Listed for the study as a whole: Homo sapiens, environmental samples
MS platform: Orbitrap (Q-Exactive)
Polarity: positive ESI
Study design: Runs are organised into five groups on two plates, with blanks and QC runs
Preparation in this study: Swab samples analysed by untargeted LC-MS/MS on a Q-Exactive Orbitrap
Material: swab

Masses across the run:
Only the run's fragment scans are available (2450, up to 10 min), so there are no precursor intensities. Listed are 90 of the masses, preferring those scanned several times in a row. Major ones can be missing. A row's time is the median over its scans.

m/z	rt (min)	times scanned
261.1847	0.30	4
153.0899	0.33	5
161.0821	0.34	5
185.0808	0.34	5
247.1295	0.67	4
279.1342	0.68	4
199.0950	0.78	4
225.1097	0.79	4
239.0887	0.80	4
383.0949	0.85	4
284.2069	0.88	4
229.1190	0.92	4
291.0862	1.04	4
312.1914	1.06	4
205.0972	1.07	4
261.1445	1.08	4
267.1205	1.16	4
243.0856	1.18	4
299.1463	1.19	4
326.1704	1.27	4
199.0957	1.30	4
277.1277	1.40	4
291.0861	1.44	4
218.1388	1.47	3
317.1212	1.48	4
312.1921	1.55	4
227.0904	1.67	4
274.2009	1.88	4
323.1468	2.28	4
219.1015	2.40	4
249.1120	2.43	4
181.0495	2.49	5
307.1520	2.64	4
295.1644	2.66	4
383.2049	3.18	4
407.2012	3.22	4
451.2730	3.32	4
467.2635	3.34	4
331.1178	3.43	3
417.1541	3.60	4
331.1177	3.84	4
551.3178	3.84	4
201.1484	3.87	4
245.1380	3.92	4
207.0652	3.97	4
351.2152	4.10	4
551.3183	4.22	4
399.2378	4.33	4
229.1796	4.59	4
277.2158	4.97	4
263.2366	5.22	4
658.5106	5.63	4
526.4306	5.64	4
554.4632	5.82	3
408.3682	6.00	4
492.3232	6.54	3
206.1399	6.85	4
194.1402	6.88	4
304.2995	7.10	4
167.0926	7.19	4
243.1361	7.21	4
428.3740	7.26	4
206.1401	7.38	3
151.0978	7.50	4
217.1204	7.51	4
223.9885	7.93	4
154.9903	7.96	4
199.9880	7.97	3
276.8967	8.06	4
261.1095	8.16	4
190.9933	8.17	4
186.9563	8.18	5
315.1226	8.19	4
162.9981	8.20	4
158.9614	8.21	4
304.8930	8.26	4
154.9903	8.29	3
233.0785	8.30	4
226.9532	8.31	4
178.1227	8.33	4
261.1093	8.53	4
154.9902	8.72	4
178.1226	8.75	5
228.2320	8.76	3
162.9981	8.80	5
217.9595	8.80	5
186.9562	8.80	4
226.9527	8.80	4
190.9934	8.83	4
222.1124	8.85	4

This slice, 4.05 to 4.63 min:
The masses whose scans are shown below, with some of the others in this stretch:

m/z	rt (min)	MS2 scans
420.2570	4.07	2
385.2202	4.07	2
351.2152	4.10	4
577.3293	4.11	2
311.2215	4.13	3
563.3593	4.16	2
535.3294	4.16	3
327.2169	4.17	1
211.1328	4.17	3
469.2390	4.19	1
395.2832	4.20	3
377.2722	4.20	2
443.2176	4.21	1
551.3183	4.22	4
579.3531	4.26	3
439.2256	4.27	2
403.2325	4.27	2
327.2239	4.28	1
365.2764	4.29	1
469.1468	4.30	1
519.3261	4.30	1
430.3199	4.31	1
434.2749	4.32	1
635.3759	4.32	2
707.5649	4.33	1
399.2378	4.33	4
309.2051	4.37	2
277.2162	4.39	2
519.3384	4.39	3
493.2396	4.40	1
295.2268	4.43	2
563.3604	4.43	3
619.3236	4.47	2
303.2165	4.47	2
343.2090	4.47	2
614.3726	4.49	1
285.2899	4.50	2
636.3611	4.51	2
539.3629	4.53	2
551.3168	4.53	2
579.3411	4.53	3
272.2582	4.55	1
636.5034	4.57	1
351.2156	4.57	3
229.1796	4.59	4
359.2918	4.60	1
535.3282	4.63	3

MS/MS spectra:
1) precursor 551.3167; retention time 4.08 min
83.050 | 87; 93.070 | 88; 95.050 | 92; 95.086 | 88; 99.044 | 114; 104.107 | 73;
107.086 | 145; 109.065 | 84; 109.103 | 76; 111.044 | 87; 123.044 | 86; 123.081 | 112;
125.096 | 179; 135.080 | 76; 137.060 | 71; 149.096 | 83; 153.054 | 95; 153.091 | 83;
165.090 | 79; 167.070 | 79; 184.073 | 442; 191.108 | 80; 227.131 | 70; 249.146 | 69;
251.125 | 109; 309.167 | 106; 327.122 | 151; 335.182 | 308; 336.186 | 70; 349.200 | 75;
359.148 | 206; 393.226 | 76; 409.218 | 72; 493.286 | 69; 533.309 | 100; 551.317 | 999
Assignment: Mass differences fit H2O to 533.309. Fragments with one fitting formula: 111.044 C6H7O2+, 109.065 C7H9O+, 107.086 C8H11+, 104.107 C5H14NO+, 99.044 C5H7O2+, 95.086 C7H11+, 95.050 C6H7O+, 93.070 C7H9+, 83.050 C5H7O+. Possible markers: 104.107 (choline).

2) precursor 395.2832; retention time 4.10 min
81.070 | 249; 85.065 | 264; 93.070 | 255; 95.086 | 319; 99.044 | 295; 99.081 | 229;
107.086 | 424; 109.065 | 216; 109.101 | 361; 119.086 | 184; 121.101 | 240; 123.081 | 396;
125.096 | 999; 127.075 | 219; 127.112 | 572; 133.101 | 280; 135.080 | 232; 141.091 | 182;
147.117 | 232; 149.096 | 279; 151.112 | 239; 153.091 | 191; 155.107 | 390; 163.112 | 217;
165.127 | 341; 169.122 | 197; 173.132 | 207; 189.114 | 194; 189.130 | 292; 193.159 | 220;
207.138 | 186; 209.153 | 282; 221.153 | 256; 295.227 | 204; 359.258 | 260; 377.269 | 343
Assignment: Fragments with one fitting formula: 173.132 C13H17+, 147.117 C11H15+, 133.101 C10H13+, 127.075 C7H11O2+, 121.101 C9H13+, 119.086 C9H11+, 109.101 C8H13+, 109.065 C7H9O+, 107.086 C8H11+, 99.081 C6H11O+, 99.044 C5H7O2+, 95.086 C7H11+, 93.070 C7H9+, 85.065 C5H9O+, 81.070 C6H9+.

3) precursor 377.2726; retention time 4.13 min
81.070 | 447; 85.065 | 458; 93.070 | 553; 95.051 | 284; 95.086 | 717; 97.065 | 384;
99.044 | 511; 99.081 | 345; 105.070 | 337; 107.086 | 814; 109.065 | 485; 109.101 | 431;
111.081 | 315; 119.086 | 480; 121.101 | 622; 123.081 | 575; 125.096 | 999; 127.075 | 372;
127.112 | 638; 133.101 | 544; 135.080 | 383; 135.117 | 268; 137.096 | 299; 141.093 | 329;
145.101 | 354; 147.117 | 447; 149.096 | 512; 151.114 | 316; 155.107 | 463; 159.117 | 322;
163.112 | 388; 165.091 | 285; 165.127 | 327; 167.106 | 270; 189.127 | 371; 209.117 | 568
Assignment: Tentative formulas, best first: C20H41O4S+, score 0.50. Top candidate: [M+H]+ of C20H40O4S. Under C20H41O4S+: assigned product ions: 189.127 C13H17O+, 167.106 C10H15O2+, 165.127 C11H17O+, 165.091 C10H13O2+, 163.112 C11H15O+, 159.117 C12H15+, 155.107 C9H15O2+, 149.096 C10H13O+, 147.117 C11H15+, 145.101 C11H13+, 137.096 C9H13O+, 135.117 C10H15+, 135.080 C9H11O+, 133.101 C10H13+, 127.112 C8H15O+, 127.075 C7H11O2+, 121.101 C9H13+, 119.086 C9H11+, 111.081 C7H11O+, 109.101 C8H13+, 109.065 C7H9O+, 107.086 C8H11+, 105.070 C8H9+, 99.081 C6H11O+, 99.044 C5H7O2+, 97.065 C6H9O+, 95.086 C7H11+, 93.070 C7H9+, 85.065 C5H9O+, 81.070 C6H9+.

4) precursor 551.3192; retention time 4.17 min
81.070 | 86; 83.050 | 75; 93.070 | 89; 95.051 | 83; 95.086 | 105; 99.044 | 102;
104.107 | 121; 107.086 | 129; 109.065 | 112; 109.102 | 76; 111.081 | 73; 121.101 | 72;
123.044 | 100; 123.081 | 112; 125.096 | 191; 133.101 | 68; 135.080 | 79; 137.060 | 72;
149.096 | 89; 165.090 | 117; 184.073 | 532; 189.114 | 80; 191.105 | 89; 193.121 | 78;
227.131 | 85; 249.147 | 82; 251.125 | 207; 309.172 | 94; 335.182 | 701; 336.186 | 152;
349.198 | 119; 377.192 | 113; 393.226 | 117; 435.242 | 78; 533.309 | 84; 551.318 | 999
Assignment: Mass differences fit H2O to 533.309. Fragments with one fitting formula: 133.101 C10H13+, 121.101 C9H13+, 111.081 C7H11O+, 109.102 C8H13+, 109.065 C7H9O+, 107.086 C8H11+, 104.107 C5H14NO+, 99.044 C5H7O2+, 95.086 C7H11+, 93.070 C7H9+, 83.050 C5H7O+, 81.070 C6H9+. Possible markers: 104.107 (choline).

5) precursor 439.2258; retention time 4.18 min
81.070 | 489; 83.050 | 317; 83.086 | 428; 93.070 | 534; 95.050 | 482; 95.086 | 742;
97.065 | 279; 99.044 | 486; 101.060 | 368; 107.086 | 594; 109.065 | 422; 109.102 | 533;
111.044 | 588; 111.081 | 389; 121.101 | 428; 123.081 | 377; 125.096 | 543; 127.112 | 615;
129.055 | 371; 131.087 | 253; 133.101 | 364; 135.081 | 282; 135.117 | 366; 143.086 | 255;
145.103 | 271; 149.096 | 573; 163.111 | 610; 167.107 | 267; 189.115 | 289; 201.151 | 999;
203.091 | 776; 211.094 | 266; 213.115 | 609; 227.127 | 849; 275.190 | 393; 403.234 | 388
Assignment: Fragments with one fitting formula: 143.086 C11H11+, 135.117 C10H15+, 135.081 C9H11O+, 133.101 C10H13+, 129.055 C6H9O3+, 127.112 C8H15O+, 121.101 C9H13+, 111.081 C7H11O+, 111.044 C6H7O2+, 109.102 C8H13+, 109.065 C7H9O+, 107.086 C8H11+, 101.060 C5H9O2+, 99.044 C5H7O2+, 97.065 C6H9O+, 95.086 C7H11+, 95.050 C6H7O+, 93.070 C7H9+, 83.086 C6H11+, 83.050 C5H7O+, 81.070 C6H9+. Tentative formulas, best first: C22H35N2O5S+, score 0.21.

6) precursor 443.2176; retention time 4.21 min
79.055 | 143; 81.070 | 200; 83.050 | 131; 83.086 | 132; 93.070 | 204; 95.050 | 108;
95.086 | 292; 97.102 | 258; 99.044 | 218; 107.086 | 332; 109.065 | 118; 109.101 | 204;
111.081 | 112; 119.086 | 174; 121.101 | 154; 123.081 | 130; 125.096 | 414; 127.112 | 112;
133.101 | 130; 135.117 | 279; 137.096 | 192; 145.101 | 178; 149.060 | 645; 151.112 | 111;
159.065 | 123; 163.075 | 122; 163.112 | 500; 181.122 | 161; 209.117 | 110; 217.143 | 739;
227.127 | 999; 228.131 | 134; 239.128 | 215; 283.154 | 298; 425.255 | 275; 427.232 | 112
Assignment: Fragments with one fitting formula: 145.101 C11H13+, 135.117 C10H15+, 133.101 C10H13+, 127.112 C8H15O+, 121.101 C9H13+, 119.086 C9H11+, 111.081 C7H11O+, 109.101 C8H13+, 109.065 C7H9O+, 107.086 C8H11+, 99.044 C5H7O2+, 97.102 C7H13+, 95.086 C7H11+, 95.050 C6H7O+, 93.070 C7H9+, 83.086 C6H11+, 83.050 C5H7O+, 81.070 C6H9+, 79.055 C6H7+. Tentative formulas, best first: C24H31N2O6+, score 0.49; C22H36O7P+, score 0.12.

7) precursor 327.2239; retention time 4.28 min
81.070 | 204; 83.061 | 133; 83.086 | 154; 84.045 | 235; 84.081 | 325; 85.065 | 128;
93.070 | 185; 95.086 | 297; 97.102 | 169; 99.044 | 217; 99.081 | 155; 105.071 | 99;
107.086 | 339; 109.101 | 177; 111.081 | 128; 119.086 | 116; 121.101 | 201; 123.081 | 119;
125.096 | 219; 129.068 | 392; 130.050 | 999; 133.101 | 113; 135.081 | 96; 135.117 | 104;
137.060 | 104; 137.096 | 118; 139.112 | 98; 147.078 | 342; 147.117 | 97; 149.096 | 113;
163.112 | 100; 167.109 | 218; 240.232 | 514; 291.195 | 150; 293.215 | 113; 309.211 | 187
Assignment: Fragments with one fitting formula: 121.101 C9H13+, 119.086 C9H11+, 111.081 C7H11O+, 109.101 C8H13+, 107.086 C8H11+, 99.081 C6H11O+, 99.044 C5H7O2+, 97.102 C7H13+, 95.086 C7H11+, 93.070 C7H9+, 85.065 C5H9O+, 84.081 C5H10N+, 84.045 C4H6NO+, 83.086 C6H11+, 83.061 C4H7N2+, 81.070 C6H9+. Possible markers: 84.081 (lysine or pipecolate immonium), 84.045 (glutamate or glutamine fragment).

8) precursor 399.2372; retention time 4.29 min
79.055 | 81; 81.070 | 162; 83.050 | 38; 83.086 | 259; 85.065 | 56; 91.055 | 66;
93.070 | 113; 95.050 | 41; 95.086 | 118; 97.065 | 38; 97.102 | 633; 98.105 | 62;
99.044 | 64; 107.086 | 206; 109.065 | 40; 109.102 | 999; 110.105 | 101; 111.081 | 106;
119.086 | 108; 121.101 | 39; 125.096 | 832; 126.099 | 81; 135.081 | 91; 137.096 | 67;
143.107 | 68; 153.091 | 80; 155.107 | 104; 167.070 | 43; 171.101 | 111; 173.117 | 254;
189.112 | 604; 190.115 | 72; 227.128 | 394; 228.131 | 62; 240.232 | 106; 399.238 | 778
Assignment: Ion C21H35O7+, likely [M+H]+ of C21H34O7; structure open.
Assigned peaks:
- 79.055: C6H7+
- 81.070: C6H9+
- 83.086: C6H11+
- 85.065: C5H9O+
- 91.055: C7H7+
- 93.070: C7H9+
- 95.050: C6H7O+
- 95.086: C7H11+
- 97.102: C7H13+
- 99.044: C5H7O2+
- 107.086: C8H11+
- 109.102: C8H13+
- 111.081: C7H11O+
- 119.086: C9H11+
- 135.081: C9H11O+
- 137.096: C9H13O+
- 143.107: C8H15O2+
- 153.091: C9H13O2+
- 155.107: C9H15O2+
- 167.070: C9H11O3+
- 171.101: C9H15O3+
- 173.117: C9H17O3+
- 189.112: C9H17O4+
- 227.128: C12H19O4+
- 399.238: C21H35O7+ precursor

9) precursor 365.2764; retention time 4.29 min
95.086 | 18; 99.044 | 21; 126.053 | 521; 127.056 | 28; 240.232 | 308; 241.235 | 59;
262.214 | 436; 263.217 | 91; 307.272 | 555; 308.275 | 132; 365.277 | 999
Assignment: Likely Lauramidopropyl betaine, CCCCCCCCCCCC(=O)NCCC[N+](C)(C)CC(=O)[O-] or a close isomer (C19H38N2O3, [M+Na]+).
Assigned peaks:
- 126.053: C4H9NNaO2+
- 240.232: C15H30NO+
- 262.214: C15H29NNaO+
- 307.272: C17H36N2NaO+ (C2H2O2 lost)
- 365.277: C19H38N2NaO3+ precursor

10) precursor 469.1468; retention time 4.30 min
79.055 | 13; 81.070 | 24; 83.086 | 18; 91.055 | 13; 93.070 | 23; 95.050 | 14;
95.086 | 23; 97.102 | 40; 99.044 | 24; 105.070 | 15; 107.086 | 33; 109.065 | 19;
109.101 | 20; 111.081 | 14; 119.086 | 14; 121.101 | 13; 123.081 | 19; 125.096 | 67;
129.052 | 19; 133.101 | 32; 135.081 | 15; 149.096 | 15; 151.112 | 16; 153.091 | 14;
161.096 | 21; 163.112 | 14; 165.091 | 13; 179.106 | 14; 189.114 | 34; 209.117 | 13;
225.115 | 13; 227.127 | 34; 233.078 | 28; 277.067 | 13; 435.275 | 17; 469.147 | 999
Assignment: Ion formula probably C23H26NaO9+.
Assigned peaks:
- 79.055: C6H7+
- 81.070: C6H9+
- 83.086: C6H11+
- 91.055: C7H7+
- 93.070: C7H9+
- 95.050: C6H7O+
- 95.086: C7H11+
- 97.102: C7H13+
- 99.044: C5H7O2+
- 105.070: C8H9+
- 107.086: C8H11+
- 109.065: C7H9O+
- 109.101: C8H13+
- 111.081: C7H11O+
- 119.086: C9H11+
- 121.101: C9H13+
- 129.052: C4H10NaO3+
- 133.101: C10H13+
- 135.081: C9H11O+
- 149.096: C10H13O+
- 151.112: C10H15O+
- 153.091: C9H13O2+
- 161.096: C11H13O+
- 163.112: C11H15O+
- 165.091: C10H13O2+
- 179.106: C11H15O2+
- 209.117: C12H17O3+
- 227.127: C12H19O4+
- 233.078: C11H14NaO4+
- 277.067: C12H14NaO6+
- 469.147: C23H26NaO9+ precursor

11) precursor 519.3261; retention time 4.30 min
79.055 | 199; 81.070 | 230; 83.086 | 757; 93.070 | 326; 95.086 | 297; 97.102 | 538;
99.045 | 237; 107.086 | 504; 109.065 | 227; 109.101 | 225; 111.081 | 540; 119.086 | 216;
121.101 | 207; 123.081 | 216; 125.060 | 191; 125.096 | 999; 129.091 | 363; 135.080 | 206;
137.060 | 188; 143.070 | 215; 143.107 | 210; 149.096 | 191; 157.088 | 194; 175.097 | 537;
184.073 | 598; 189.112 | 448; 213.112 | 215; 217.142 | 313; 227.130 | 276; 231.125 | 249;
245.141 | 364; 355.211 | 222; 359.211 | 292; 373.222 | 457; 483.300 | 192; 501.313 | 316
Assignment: Fragments with one fitting formula: 129.091 C7H13O2+, 125.060 C7H9O2+, 121.101 C9H13+, 119.086 C9H11+, 111.081 C7H11O+, 109.101 C8H13+, 109.065 C7H9O+, 107.086 C8H11+, 99.045 C5H7O2+, 97.102 C7H13+, 95.086 C7H11+, 93.070 C7H9+, 83.086 C6H11+, 81.070 C6H9+, 79.055 C6H7+.

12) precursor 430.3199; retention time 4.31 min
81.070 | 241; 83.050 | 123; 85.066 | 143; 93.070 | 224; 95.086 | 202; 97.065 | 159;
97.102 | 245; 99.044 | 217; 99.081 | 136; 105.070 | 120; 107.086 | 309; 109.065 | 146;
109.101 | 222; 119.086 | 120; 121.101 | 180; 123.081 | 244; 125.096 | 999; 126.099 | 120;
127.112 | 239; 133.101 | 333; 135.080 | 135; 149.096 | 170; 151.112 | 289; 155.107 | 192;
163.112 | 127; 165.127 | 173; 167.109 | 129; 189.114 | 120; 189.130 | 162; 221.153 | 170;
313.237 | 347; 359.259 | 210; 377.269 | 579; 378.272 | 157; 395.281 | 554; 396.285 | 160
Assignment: Fragments with one fitting formula: 133.101 C10H13+, 127.112 C8H15O+, 121.101 C9H13+, 119.086 C9H11+, 109.101 C8H13+, 109.065 C7H9O+, 107.086 C8H11+, 105.070 C8H9+, 99.081 C6H11O+, 99.044 C5H7O2+, 97.102 C7H13+, 97.065 C6H9O+, 95.086 C7H11+, 93.070 C7H9+, 83.050 C5H7O+, 81.070 C6H9+.

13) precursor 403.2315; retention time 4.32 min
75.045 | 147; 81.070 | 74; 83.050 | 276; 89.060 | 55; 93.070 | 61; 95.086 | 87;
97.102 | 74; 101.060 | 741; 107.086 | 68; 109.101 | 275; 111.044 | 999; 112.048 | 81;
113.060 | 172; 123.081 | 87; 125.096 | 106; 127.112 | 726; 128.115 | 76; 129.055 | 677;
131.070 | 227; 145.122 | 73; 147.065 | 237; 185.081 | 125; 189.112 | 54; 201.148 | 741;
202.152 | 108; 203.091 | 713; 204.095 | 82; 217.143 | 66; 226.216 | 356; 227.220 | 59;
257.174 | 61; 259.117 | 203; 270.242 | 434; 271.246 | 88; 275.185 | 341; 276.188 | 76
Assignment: Ion C20H35O8+, likely [M+H]+ of C20H34O8; structure open.
Assigned peaks:
- 75.045: C3H7O2+
- 81.070: C6H9+
- 83.050: C5H7O+
- 89.060: C4H9O2+
- 93.070: C7H9+
- 95.086: C7H11+
- 97.102: C7H13+
- 101.060: C5H9O2+
- 107.086: C8H11+
- 109.101: C8H13+
- 111.044: C6H7O2+
- 113.060: C6H9O2+
- 127.112: C8H15O+
- 129.055: C6H9O3+
- 131.070: C6H11O3+
- 145.122: C8H17O2+
- 147.065: C6H11O4+
- 185.081: C9H13O4+
- 189.112: C9H17O4+
- 201.148: C11H21O3+
- 203.091: C9H15O5+
- 217.143: C11H21O4+
- 257.174: C14H25O4+
- 259.117: C12H19O6+
- 275.185: C14H27O5+

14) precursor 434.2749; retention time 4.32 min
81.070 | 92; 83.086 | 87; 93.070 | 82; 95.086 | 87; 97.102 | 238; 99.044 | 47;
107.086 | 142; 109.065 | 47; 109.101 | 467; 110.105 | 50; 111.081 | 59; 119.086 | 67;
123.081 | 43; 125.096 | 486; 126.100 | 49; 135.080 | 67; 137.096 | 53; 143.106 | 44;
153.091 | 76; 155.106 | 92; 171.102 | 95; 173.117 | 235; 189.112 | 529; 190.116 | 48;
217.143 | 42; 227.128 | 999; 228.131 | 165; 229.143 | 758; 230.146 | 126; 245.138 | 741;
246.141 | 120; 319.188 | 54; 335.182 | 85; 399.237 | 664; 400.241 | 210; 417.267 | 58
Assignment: Ion C21H40NO8+, likely [M+NH4]+ of C21H36O8; structure open.
Assigned peaks:
- 81.070: C6H9+
- 83.086: C6H11+
- 93.070: C7H9+
- 95.086: C7H11+
- 97.102: C7H13+
- 99.044: C5H7O2+
- 107.086: C8H11+
- 109.065: C7H9O+
- 109.101: C8H13+
- 111.081: C7H11O+
- 119.086: C9H11+
- 135.080: C9H11O+
- 137.096: C9H13O+
- 143.106: C8H15O2+
- 153.091: C9H13O2+
- 155.106: C9H15O2+
- 171.102: C9H15O3+
- 173.117: C9H17O3+
- 189.112: C9H17O4+
- 217.143: C11H21O4+
- 227.128: C12H19O4+
- 229.143: C12H21O4+
- 245.138: C12H21O5+
- 399.237: C21H35O7+ (H2O + NH3 lost)

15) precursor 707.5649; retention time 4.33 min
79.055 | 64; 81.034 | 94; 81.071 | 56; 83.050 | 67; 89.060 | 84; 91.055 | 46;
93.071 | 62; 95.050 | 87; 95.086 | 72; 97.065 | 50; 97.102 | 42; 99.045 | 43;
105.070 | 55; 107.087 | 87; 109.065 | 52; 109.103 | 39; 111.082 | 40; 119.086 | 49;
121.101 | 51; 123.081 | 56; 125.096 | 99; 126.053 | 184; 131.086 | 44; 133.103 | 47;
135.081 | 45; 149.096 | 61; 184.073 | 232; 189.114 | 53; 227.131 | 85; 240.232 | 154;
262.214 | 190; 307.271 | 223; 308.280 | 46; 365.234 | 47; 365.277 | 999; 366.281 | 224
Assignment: Comes out with scan 9, and together they fit one molecule, C19H38N2O3, as [M+Na]+ there and [2M+Na]+ here. So this ion is probably C38H76N4NaO6+.
Assigned peaks:
- 79.055: C6H7+
- 81.034: C5H5O+
- 81.071: C6H9+
- 83.050: C5H7O+
- 91.055: C7H7+
- 95.050: C6H7O+
- 95.086: C7H11+
- 97.065: C6H9O+
- 97.102: C7H13+
- 99.045: C5H7O2+
- 105.070: C8H9+
- 109.065: C7H9O+
- 119.086: C9H11+
- 121.101: C9H13+
- 126.053: C4H9NNaO2+
- 131.086: C10H11+
- 135.081: C9H11O+
- 149.096: C10H13O+
- 189.114: C10H13N4+
- 240.232: C15H30NO+

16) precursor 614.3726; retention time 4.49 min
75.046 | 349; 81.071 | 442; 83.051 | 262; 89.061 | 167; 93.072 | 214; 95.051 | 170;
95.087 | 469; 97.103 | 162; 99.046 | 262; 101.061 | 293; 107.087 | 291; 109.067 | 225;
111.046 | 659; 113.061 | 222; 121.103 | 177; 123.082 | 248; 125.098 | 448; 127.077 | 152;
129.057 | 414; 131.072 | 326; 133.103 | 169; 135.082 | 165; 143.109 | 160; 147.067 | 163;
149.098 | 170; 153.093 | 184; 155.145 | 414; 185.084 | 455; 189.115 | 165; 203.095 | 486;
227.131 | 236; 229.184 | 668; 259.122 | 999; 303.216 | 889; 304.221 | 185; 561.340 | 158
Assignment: Unknown.

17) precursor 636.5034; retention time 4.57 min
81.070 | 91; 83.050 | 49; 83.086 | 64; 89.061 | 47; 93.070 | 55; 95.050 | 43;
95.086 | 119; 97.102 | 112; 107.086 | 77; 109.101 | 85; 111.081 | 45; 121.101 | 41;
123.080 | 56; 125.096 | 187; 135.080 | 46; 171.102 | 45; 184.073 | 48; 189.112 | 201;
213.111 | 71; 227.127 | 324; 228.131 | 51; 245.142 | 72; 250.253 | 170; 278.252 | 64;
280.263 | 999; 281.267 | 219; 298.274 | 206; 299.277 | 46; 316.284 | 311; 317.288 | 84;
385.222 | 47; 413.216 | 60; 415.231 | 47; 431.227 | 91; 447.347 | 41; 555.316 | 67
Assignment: Tentative formulas, best first: C34H70NO9+, score 0.64. Top candidate: [M+NH4]+ of C34H66O9. Under C34H70NO9+: peaks explained: 316.284 C18H38NO3+, 298.274 C18H36NO2+, 280.263 C18H34NO+, 250.253 C17H32N+, 227.127 C12H19O4+, 213.111 C11H17O4+, 189.112 C9H17O4+, 171.102 C9H15O3+, 135.080 C9H11O+, 121.101 C9H13+, 111.081 C7H11O+, 109.101 C8H13+, 107.086 C8H11+, 97.102 C7H13+, 95.086 C7H11+, 95.050 C6H7O+, 93.070 C7H9+, 83.086 C6H11+, 83.050 C5H7O+, 81.070 C6H9+.

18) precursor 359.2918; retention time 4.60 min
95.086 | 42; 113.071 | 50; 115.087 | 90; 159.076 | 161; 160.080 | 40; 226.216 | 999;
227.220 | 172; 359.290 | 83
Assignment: Ion C19H39N2O4+, likely [M+H]+ of C19H38N2O4; structure open.
Assigned peaks:
- 95.086: C7H11+
- 113.071: C5H9N2O+
- 115.087: C5H11N2O+
- 159.076: C6H11N2O3+
- 226.216: C14H28NO+
- 359.290: C19H39N2O4+ precursor

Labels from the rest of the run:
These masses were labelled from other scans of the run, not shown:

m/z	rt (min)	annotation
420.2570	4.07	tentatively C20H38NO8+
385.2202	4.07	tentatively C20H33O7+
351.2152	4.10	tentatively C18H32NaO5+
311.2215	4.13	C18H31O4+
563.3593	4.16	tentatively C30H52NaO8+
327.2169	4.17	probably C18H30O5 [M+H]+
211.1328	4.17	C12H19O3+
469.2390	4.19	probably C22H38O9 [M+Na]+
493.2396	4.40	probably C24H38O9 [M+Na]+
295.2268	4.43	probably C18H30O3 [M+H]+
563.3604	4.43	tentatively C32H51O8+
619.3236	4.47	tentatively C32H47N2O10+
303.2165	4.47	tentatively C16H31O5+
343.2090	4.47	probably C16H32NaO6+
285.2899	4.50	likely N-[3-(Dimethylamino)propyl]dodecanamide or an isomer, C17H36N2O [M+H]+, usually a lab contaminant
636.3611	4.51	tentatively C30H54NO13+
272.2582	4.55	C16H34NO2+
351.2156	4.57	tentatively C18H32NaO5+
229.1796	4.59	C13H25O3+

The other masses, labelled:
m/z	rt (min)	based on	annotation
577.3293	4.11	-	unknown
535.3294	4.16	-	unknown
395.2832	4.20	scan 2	unknown
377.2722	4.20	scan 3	unknown
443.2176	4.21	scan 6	unknown
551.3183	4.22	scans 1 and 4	unknown
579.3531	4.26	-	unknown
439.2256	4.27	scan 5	unknown
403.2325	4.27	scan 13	probably C20H34O8 [M+H]+
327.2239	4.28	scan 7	unknown
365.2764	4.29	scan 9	likely Lauramidopropyl betaine or an isomer, C19H38N2O3 [M+Na]+, usually a lab contaminant
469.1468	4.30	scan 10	tentatively C23H26NaO9+
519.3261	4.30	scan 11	unknown
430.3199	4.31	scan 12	unknown
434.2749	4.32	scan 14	probably C21H36O8 [M+NH4]+
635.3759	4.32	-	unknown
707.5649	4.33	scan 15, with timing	probably [2M+Na]+ of the molecule that gives 365.2764 (likely Lauramidopropyl betaine or an isomer), usually a lab contaminant
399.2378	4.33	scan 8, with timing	probably [M+H-H2O]+ of the molecule that gives 434.2749 (C21H36O8)
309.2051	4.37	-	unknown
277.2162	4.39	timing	probably [M+H-H2O]+ of the molecule that gives 295.2268 (C18H30O3)
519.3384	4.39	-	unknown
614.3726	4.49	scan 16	unknown
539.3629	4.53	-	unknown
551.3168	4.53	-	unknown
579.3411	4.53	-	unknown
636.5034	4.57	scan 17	unknown
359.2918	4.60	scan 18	probably C19H38N2O4 [M+H]+
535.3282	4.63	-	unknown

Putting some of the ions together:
- At 4.29 min, 2 masses probably come from one molecule, likely Lauramidopropyl betaine or an isomer (C19H38N2O3), usually a lab contaminant: 365.2764 [M+Na]+ and 707.5649 [2M+Na]+.
- At 4.32 min, 2 masses probably come from one molecule, C21H36O8: 434.2749 [M+NH4]+ and 399.2378 [M+H-H2O]+.
- At 4.43 min, 2 masses probably come from one molecule, C18H30O3: 295.2268 [M+H]+ and 277.2162 [M+H-H2O]+.